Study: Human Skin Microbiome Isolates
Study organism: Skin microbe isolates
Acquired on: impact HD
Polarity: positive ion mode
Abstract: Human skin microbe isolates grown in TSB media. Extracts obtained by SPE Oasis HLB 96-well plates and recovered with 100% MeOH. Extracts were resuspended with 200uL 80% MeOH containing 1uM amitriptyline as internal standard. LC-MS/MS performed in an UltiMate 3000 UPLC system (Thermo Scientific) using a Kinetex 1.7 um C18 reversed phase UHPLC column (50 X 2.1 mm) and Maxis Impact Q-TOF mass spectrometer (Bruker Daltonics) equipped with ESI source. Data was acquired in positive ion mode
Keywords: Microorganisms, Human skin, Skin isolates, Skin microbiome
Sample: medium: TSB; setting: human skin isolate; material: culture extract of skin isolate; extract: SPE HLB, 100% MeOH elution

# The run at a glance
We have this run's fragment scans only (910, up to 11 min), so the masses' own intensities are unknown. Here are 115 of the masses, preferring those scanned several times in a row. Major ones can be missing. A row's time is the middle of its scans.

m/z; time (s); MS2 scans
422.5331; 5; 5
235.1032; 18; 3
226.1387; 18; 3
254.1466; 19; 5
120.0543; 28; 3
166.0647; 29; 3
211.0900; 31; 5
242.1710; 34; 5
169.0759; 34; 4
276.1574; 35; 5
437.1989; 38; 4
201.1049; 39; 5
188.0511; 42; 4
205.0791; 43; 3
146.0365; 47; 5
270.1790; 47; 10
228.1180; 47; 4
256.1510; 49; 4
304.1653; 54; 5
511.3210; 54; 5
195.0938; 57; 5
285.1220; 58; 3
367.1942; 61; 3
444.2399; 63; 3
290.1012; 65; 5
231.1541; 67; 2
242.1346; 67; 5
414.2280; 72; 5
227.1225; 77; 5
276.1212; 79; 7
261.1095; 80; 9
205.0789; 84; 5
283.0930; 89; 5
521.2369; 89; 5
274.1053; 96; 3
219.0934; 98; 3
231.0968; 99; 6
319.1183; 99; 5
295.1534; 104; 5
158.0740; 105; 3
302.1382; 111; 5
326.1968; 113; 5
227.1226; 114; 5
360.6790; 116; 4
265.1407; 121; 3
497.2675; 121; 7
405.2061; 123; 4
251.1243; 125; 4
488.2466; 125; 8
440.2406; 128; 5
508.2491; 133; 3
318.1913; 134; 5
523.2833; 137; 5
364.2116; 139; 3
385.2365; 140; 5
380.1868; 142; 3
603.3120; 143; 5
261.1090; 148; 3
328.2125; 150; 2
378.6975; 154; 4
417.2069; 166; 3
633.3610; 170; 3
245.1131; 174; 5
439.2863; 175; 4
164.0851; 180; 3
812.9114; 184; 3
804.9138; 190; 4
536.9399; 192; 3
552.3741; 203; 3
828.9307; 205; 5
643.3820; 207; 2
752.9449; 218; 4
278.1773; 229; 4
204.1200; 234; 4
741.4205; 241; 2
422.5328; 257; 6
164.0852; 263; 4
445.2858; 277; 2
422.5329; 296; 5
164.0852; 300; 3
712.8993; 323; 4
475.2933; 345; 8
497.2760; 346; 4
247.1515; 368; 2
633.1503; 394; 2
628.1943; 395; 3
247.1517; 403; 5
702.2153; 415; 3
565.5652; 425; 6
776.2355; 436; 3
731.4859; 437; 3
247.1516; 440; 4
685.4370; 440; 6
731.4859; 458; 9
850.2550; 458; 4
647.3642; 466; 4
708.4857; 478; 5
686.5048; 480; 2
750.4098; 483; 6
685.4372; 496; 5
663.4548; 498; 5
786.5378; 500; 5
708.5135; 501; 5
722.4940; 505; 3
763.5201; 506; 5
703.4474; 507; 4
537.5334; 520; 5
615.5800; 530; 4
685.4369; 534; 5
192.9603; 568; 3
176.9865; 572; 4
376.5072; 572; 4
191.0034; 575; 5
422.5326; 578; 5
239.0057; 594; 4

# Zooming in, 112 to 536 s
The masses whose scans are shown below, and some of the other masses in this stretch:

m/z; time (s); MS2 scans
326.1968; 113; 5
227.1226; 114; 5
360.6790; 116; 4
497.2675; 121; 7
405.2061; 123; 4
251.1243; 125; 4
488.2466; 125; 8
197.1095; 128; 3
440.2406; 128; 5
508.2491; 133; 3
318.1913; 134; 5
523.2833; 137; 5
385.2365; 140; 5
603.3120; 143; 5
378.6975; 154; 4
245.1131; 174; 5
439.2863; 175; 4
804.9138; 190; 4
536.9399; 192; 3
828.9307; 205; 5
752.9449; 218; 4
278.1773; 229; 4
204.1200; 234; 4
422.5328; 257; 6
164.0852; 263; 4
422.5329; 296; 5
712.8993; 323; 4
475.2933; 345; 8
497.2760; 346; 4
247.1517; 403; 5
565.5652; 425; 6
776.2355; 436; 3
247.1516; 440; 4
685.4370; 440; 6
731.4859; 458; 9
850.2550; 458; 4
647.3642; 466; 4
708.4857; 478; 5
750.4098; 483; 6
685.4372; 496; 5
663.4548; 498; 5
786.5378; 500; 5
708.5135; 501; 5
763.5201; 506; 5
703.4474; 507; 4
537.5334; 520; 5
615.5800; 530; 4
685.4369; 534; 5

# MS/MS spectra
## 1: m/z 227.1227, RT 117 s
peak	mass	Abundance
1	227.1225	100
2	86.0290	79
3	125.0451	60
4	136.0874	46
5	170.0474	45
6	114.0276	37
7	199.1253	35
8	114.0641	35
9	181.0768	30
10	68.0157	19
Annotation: Unknown.

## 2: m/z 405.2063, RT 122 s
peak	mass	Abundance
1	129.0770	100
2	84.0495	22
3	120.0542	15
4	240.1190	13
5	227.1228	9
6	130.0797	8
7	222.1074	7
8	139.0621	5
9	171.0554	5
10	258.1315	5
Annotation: Likely magnesium adduct ion: MgC14H34N2O8Na+.

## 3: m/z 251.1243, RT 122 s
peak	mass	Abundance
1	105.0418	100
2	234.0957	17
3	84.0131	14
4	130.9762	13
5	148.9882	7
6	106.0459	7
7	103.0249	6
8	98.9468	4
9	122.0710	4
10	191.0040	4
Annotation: Candidate ion formulas, none certain: C9H19N2O6+, score 0.18.

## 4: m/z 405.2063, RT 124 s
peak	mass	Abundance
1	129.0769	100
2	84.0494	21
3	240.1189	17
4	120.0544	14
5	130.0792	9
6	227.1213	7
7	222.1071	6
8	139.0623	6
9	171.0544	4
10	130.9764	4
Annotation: Likely magnesium adduct ion: MgC14H34N2O8Na+.

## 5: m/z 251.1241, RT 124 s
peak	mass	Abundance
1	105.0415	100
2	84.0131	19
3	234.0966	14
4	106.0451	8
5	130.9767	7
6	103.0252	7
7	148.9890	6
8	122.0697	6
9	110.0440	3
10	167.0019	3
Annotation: Precursor loses NH3 to 234.0966. Candidate ion formulas, none certain: C9H19N2O6+, score 0.27.

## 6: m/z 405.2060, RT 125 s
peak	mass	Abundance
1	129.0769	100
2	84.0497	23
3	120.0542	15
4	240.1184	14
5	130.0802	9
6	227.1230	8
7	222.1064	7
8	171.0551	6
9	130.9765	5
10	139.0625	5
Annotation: Likely magnesium adduct ion: MgC14H34N2O8Na+.

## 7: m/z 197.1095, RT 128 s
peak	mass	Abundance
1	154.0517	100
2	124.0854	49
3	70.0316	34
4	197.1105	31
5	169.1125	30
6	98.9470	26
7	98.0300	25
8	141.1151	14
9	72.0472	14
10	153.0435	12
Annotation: Unassigned.

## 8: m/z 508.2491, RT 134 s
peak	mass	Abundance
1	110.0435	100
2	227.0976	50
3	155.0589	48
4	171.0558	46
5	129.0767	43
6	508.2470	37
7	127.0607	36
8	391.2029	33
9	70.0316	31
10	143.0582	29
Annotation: No confident match or formula.

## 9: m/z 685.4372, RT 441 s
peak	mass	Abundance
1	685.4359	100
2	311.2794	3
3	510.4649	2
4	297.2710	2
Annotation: Tentative composition C37H67O7P2+. A better scan would help confirm this.

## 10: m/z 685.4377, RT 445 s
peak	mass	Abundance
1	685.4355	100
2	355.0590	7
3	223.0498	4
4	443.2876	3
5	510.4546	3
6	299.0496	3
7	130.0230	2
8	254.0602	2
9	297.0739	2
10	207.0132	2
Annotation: Tentative composition C37H67O7P2+. A better scan would help confirm this.

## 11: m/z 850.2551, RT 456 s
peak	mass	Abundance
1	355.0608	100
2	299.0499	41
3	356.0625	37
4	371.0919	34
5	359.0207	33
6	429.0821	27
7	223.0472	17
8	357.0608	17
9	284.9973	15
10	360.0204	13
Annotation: Tentative composition C42H44NO18+. This ion alone may not settle the call.
Peak formulas, by exact mass: 223.0472: C10H9NO5+•; 357.0608: C18H13O8+; 360.0204: C12H10NO12+; 371.0919: C23H15O5+; 429.0821: C21H17O10+

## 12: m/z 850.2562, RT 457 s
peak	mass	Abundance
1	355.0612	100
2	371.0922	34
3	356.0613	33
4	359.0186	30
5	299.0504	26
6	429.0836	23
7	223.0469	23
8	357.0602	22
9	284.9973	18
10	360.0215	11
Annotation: Tentative composition C42H44NO18+. This ion alone may not settle the call.
Peak formulas, by exact mass: 223.0469: C10H9NO5+•; 356.0613: C14H14NO10+; 357.0602: C18H13O8+; 371.0922: C23H15O5+; 429.0836: C24H15NO7+•

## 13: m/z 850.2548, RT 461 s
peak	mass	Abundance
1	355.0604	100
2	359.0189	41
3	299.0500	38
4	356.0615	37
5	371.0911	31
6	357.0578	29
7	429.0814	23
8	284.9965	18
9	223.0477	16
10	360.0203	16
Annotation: Tentative composition C42H44NO18+. This ion alone may not settle the call.
Peak formulas, by exact mass: 223.0477: C10H9NO5+•; 284.9965: C6H7NO12+•; 371.0911: C23H15O5+; 429.0814: C21H17O10+

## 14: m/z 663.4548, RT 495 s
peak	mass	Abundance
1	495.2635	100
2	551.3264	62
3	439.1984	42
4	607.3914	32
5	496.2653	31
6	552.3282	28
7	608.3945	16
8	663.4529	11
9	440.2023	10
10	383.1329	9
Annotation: The ion is C42H64O4P+.

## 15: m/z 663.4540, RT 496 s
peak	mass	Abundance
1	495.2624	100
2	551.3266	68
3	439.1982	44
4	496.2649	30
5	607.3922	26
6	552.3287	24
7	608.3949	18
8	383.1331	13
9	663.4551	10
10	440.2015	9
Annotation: The ion is C42H64O4P+. A better scan would help confirm this.

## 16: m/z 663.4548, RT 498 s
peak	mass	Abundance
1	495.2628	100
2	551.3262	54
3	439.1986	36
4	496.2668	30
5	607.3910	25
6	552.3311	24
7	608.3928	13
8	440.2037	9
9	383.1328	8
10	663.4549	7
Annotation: The ion is C42H64O4P+. A better scan would help confirm this.

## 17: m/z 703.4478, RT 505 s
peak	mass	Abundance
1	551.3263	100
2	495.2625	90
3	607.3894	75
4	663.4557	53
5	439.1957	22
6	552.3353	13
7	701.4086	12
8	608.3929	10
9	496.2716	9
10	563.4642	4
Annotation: Tentative composition C42H65NaO5P+.
Peak formulas, by exact mass: 495.2625: C28H41NaO4P+; 551.3263: C32H49NaO4P+; 663.4557: C42H64O4P+ (loss of HNaO)

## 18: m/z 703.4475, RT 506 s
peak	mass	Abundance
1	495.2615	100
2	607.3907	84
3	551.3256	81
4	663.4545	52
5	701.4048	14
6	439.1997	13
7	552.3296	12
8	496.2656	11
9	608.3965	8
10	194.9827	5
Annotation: Tentative composition C42H65NaO5P+.
Peak formulas, by exact mass: 194.9827: C6H5NaO4P+; 439.1997: C24H33NaO4P+; 551.3256: C32H49NaO4P+; 663.4545: C42H64O4P+ (loss of HNaO)

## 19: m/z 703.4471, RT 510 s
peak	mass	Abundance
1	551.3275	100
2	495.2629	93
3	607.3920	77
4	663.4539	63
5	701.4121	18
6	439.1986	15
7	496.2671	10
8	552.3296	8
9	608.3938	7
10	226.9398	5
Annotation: Tentative composition C42H65NaO5P+.
Peak formulas, by exact mass: 495.2629: C28H41NaO4P+; 607.3920: C38H56O4P+ (loss of C4H9NaO); 663.4539: C42H64O4P+ (loss of HNaO)

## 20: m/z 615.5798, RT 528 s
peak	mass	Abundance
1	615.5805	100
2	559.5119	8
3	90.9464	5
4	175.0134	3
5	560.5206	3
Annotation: Likely inorganic or metal-containing ion.

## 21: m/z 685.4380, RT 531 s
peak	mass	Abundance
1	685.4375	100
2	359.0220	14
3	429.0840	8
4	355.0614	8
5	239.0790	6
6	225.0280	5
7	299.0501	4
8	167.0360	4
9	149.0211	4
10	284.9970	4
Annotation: Tentative composition C42H63NaO4P+. This ion alone may not settle the call.

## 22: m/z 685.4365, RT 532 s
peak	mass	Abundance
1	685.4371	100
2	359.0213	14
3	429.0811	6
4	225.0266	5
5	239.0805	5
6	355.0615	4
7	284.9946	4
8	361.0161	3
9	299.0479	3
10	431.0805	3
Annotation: The ion is C42H63NaO4P+. This ion alone may not settle the call.

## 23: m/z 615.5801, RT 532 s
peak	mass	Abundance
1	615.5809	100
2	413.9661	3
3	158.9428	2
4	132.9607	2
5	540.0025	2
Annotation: Likely inorganic or metal-containing ion.

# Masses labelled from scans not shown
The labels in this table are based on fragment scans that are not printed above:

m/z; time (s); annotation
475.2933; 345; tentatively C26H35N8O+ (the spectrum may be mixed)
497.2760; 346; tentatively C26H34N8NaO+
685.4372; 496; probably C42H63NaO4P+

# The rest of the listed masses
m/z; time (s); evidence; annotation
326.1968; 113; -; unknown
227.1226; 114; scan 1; unknown
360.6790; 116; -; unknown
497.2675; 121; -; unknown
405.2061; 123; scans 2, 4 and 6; probably a magnesium adduct ion
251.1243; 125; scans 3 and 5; unknown
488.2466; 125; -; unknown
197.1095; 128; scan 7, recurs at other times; unknown (perhaps background, or a peak's tail)
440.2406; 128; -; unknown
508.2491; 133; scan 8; unknown
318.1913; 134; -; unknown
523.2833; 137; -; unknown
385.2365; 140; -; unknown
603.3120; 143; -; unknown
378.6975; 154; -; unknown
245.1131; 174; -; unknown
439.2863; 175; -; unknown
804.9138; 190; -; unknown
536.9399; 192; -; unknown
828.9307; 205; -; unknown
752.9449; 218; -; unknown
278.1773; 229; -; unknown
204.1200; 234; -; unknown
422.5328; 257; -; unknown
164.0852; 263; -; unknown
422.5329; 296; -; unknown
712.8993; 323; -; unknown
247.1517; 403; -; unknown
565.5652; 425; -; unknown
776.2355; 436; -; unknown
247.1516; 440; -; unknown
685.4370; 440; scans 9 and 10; tentatively C37H67O7P2+
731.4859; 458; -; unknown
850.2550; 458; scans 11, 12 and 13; tentatively C42H44NO18+
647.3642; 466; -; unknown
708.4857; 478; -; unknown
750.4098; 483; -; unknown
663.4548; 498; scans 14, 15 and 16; probably C42H64O4P+
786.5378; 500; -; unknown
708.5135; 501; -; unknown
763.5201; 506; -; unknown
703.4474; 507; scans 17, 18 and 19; tentatively C42H65NaO5P+
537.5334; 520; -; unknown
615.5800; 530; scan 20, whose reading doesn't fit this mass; unknown
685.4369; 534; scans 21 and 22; tentatively C42H63NaO4P+